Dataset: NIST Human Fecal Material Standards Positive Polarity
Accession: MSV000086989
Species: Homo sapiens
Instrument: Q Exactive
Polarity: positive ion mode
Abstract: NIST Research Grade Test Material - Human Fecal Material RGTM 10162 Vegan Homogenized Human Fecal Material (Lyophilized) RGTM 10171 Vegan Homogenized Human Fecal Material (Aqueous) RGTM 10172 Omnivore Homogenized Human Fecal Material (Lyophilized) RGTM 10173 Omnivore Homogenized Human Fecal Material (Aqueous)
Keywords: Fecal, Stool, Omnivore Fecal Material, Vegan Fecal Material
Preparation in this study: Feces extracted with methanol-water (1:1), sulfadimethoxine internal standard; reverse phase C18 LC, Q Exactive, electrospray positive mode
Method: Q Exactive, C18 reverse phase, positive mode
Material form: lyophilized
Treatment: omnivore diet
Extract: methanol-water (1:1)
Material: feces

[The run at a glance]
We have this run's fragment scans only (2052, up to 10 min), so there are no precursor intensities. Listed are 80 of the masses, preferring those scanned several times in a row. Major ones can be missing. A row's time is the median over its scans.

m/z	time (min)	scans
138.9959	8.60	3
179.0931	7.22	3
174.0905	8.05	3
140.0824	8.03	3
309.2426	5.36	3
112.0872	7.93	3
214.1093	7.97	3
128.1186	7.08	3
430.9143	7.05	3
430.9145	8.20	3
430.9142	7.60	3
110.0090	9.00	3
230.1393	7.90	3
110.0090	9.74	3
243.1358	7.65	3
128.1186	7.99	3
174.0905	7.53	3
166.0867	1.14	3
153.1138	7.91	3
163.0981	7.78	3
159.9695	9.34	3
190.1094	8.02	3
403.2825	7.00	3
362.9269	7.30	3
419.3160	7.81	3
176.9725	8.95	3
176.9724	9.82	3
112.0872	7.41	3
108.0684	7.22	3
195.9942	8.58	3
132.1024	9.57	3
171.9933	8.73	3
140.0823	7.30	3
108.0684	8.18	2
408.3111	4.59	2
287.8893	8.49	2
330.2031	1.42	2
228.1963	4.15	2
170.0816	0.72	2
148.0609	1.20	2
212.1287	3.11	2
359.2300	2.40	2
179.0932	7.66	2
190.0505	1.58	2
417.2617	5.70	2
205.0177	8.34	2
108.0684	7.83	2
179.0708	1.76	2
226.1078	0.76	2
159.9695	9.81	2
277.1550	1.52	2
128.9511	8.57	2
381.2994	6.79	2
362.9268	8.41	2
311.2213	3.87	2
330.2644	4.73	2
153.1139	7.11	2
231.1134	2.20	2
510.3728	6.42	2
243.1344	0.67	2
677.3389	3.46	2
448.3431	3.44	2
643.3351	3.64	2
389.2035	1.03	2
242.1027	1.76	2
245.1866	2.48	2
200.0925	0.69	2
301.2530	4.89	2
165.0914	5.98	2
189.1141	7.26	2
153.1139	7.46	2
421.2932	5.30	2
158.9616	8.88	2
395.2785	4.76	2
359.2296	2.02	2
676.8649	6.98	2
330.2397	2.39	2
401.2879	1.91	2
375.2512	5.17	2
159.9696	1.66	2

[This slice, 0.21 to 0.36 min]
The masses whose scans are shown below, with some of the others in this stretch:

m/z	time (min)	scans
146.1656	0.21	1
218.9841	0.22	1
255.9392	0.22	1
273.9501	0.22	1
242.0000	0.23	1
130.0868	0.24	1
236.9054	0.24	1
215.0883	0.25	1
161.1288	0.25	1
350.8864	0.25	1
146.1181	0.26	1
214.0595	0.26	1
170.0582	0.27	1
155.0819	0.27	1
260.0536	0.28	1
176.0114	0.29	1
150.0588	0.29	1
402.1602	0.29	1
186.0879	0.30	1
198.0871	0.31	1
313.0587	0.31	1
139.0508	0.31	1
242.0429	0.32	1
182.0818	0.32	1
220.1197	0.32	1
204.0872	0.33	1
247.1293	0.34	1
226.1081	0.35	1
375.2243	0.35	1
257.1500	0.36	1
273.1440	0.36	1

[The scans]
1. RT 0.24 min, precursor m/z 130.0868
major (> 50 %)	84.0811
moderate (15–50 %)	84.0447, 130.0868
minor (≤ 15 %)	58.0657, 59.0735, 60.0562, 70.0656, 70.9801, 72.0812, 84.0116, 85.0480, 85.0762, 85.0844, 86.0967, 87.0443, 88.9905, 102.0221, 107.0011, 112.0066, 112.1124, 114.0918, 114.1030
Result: Likely formula C6H11NO2 ([M+H]+, ion C6H12NO2+). (p = 0.95). Class: Carboxylic acids and derivatives.
Candidates for C6H11NO2 [M+H]+, with the chance of each:
- Pipecolic acid, O=C(O)C1CCCCN1 0.34
- none of these 0.66
Peak assignments:
- 72.0812 = C4H10N+ (C2H2O2 lost)
- 84.0447 = C4H6NO+ (C2H6O lost)
- 84.0811 = C5H10N+ (CH2O2 lost)
- 130.0868 = precursor

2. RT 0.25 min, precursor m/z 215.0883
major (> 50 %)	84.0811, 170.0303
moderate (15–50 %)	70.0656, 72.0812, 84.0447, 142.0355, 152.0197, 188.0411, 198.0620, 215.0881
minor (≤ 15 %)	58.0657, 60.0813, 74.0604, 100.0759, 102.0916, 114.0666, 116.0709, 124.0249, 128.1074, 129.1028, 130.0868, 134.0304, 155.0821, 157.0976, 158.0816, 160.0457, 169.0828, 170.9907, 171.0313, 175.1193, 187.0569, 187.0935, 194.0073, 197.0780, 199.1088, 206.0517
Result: Losses from the precursor: NH3 to 198.0620, C2H4 to 187.0569, C2H7N to 170.0303. Fragments with one fitting formula: 114.0666 C4H8N3O+.

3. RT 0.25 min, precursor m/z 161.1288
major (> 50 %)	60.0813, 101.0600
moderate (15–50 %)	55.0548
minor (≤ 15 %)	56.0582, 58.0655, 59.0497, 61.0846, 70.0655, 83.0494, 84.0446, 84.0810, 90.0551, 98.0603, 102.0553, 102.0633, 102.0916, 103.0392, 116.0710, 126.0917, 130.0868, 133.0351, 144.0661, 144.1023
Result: The ion is C7H17N2O2+. (p = 0.99).
Peak assignments:
- 55.0548 = C4H7+
- 60.0813 = C3H10N+
- 70.0655 = C4H8N+ (C3H9NO2 lost)
- 83.0494 = C5H7O+
- 101.0600 = C5H9O2+ (C2H8N2 lost)
- 102.0553 = C4H8NO2+ (C3H9N lost)
- 116.0710 = C5H10NO2+ (C2H7N lost)

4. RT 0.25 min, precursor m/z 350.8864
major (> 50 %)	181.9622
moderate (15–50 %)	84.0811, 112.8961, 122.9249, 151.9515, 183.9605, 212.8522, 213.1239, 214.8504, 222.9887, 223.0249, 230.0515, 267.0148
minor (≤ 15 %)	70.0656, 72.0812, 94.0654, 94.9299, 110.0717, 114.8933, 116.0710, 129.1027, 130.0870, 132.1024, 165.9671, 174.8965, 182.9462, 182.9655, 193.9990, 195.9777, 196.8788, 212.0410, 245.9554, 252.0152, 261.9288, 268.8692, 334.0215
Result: Likely inorganic or metal-containing ion. This scan alone may not settle the call. (p = 0.78)

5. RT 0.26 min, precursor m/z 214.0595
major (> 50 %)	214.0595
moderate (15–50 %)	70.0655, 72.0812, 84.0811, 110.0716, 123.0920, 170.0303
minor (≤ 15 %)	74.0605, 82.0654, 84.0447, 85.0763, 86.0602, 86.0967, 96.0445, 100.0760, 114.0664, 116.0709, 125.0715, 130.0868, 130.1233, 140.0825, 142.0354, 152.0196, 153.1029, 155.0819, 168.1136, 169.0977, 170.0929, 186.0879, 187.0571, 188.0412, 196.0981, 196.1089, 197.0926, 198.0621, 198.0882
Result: Tentative composition C6H13KN3O3+. This scan alone may not settle the call.

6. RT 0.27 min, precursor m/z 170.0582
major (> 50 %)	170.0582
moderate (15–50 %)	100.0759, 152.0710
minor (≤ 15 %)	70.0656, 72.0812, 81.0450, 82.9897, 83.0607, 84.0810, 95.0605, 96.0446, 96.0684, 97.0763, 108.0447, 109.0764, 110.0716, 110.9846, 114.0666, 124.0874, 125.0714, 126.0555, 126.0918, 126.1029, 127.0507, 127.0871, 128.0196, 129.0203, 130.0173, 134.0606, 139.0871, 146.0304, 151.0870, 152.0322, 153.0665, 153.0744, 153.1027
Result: Tentative composition C6H13KNO2+. Another ion of the same compound would help confirm this.

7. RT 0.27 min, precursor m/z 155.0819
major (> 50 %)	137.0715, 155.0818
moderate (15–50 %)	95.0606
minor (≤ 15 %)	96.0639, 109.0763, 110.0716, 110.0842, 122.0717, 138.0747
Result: The ion is C7H11N2O2+. (p = 1.00).
Peak assignments:
- 95.0606 = C5H7N2+ (C2H4O2 lost)
- 109.0763 = C6H9N2+ (CH2O2 lost)
- 137.0715 = C7H9N2O+ (H2O lost)
- 155.0818 = precursor

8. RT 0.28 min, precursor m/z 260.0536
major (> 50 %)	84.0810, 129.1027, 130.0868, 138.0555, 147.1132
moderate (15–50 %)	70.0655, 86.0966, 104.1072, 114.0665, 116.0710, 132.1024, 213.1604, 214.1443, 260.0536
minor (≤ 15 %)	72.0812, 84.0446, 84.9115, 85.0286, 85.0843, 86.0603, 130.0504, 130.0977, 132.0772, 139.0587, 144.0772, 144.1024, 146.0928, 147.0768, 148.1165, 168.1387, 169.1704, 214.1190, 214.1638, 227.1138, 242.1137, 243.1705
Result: Tentative composition C8H15KNO6+. Another ion of the same compound would help confirm this. (p = 0.62).
Peak assignments:
- 70.0655 = C4H8N+
- 72.0812 = C4H10N+
- 84.0446 = C4H6NO+
- 84.0810 = C5H10N+
- 85.0286 = C4H5O2+
- 86.0603 = C4H8NO+
- 86.0966 = C5H12N+
- 104.1072 = C5H14NO+
- 116.0710 = C5H10NO2+
- 130.0504 = C5H8NO3+
- 130.0868 = C6H12NO2+
- 132.1024 = C6H14NO2+
- 138.0555 = C7H8NO2+
- 260.0536 = precursor

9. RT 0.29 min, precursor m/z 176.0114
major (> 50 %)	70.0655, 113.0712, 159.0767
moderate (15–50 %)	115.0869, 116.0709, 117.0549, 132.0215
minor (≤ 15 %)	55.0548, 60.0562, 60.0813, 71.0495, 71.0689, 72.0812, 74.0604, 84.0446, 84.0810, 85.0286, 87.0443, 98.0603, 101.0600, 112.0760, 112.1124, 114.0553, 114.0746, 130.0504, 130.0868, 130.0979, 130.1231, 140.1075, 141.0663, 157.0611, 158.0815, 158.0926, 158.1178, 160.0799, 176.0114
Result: Losses from the precursor: CO2 to 132.0215. Fragments with one fitting formula: 84.0446 C4H6NO+.

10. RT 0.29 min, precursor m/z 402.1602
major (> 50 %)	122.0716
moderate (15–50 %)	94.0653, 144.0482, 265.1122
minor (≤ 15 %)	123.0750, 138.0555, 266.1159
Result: Tentative formulas, best first: C19H24N5O3S+, score 0.64. If right, neutral C19H23N5O3S, [M+H]+. Under C19H24N5O3S+: peaks explained: 265.1122 C12H17N4OS+, 144.0482 C6H10NOS+, 138.0555 C7H8NO2+, 122.0716 C6H8N3+, 94.0653 C6H8N+.

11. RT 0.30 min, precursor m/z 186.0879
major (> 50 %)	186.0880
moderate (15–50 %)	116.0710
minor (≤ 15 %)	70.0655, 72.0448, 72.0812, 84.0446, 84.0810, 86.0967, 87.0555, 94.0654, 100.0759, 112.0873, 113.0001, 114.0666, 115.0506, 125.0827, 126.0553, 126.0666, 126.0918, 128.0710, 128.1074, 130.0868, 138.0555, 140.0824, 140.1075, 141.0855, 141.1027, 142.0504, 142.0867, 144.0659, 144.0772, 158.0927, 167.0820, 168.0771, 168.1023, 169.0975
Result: Tentative composition C7H12N3O3+. (p = 0.81).
Peak assignments:
- 70.0655 = C4H8N+
- 72.0448 = C3H6NO+
- 72.0812 = C4H10N+
- 84.0446 = C4H6NO+
- 84.0810 = C5H10N+
- 87.0555 = C3H7N2O+ (C4H5NO2 lost)
- 114.0666 = C4H8N3O+ (C3H4O2 lost)
- 115.0506 = C4H7N2O2+ (C3H5NO lost)
- 116.0710 = C5H10NO2+ (C2H2N2O lost)
- 126.0666 = C5H8N3O+ (C2H4O2 lost)
- 128.0710 = C6H10NO2+ (CH2N2O lost)
- 140.0824 = C6H10N3O+ (CH2O2 lost)
- 158.0927 = C6H12N3O2+ (CO lost)
- 168.0771 = C7H10N3O2+ (H2O lost)
- 186.0880 = precursor

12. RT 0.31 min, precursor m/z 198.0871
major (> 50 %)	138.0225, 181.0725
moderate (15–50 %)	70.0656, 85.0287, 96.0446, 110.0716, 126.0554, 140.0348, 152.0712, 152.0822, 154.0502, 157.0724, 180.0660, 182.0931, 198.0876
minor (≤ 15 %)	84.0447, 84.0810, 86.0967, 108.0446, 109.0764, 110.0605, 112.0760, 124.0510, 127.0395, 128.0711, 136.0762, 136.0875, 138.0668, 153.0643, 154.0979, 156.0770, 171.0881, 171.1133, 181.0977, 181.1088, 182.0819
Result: Tentative composition C8H12N3O3+. The call may need more than this one scan.

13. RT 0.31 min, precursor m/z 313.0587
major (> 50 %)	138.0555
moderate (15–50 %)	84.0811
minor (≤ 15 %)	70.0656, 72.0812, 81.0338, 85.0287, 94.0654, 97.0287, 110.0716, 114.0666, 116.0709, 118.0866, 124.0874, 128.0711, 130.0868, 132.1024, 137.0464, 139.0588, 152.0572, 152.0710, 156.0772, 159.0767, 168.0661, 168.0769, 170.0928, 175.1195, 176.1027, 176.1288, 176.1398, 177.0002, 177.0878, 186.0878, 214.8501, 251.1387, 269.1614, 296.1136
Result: Fragments with one fitting formula: 159.0767 C6H11N2O3+, 156.0772 C6H10N3O2+, 138.0555 C7H8NO2+, 110.0716 C5H8N3+, 84.0811 C5H10N+, 72.0812 C4H10N+, 70.0656 C4H8N+. Often a marker: 84.0811 (lysine or pipecolate immonium); isomers are possible.

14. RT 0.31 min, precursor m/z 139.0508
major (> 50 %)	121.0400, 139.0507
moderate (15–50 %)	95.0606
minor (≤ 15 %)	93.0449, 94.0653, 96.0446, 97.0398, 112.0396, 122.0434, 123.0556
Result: [M+H]+ of Urocanic acid (C6H6N2O2); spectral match. O=C(O)C=Cc1c[nH]cn1.
Peak assignments:
- 93.0449 = C5H5N2+ (CH2O2 lost)
- 95.0606 = C5H7N2+ (CO2 lost)
- 97.0398 = C4H5N2O+ (C2H2O lost)
- 121.0400 = C6H5N2O+ (H2O lost)
- 139.0507 = precursor

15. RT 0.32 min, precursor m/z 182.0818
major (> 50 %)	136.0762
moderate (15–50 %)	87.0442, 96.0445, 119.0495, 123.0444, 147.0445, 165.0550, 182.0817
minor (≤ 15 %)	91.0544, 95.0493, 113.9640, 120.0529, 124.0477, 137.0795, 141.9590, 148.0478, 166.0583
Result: Tyrosine, C9H11NO3, [M+H]+, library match (level 2). SMILES NC(Cc1ccc(O)cc1)C(=O)O.
Peak assignments:
- 91.0544 = C7H7+ (C2H5NO3 lost)
- 95.0493 = C6H7O+ (C3H5NO2 lost)
- 119.0495 = C8H7O+ (CH5NO2 lost)
- 123.0444 = C7H7O2+ (C2H5NO lost)
- 136.0762 = C8H10NO+ (CH2O2 lost)
- 147.0445 = C9H7O2+ (H2O + NH3 lost)
- 165.0550 = C9H9O3+ (NH3 lost)
- 182.0817 = precursor

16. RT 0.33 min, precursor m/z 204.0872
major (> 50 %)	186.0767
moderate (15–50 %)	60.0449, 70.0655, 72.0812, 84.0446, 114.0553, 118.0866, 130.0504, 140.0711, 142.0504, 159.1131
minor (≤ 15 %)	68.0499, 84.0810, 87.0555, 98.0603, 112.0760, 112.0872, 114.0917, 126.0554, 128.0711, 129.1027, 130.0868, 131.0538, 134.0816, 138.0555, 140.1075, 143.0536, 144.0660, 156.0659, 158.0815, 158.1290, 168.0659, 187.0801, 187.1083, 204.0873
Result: The ion is C8H14NO5+. (p = 1.00). Class: Carboxylic acids and derivatives.
Peak assignments:
- 60.0449 = C2H6NO+
- 70.0655 = C4H8N+
- 72.0812 = C4H10N+
- 84.0446 = C4H6NO+
- 84.0810 = C5H10N+
- 112.0760 = C6H10NO+ (C2H4O4 lost)
- 114.0553 = C5H8NO2+ (C3H6O3 lost)
- 118.0866 = C5H12NO2+ (C3H2O3 lost)
- 130.0504 = C5H8NO3+ (C3H6O2 lost)
- 138.0555 = C7H8NO2+
- 140.0711 = C7H10NO2+ (CH2O2 + H2O lost)
- 142.0504 = C6H8NO3+ (C2H6O2 lost)
- 144.0660 = C6H10NO3+ (C2H4O2 lost)
- 158.0815 = C7H12NO3+ (CH2O2 lost)
- 168.0659 = C8H10NO3+ (2 H2O lost)
- 186.0767 = C8H12NO4+ (H2O lost)
- 204.0873 = precursor

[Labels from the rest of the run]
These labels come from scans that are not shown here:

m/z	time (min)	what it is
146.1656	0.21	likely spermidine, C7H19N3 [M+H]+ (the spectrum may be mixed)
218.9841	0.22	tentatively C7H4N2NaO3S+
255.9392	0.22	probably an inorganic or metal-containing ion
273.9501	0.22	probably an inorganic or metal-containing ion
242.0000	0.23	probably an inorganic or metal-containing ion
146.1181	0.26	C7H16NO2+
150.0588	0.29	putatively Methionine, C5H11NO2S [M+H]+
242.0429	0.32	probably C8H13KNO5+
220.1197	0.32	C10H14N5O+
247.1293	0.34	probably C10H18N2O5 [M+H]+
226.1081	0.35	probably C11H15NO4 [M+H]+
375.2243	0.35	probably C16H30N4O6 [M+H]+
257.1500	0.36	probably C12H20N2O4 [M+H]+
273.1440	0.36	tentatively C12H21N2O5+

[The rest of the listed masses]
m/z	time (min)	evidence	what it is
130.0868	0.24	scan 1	probably C6H11NO2 [M+H]+
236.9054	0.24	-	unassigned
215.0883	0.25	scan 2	unassigned
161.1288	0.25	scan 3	C7H17N2O2+
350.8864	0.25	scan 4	probably an inorganic or metal-containing ion
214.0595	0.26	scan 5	tentatively C6H13KN3O3+
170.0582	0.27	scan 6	tentatively C6H13KNO2+
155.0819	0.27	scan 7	C7H11N2O2+
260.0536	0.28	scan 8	tentatively C8H15KNO6+
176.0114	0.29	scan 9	unassigned
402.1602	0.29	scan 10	unassigned
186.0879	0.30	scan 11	tentatively C7H12N3O3+
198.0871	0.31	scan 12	tentatively C8H12N3O3+
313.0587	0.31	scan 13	unassigned
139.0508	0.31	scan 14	putatively Urocanic acid, C6H6N2O2 [M+H]+
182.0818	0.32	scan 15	putatively Tyrosine, C9H11NO3 [M+H]+
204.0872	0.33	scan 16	C8H14NO5+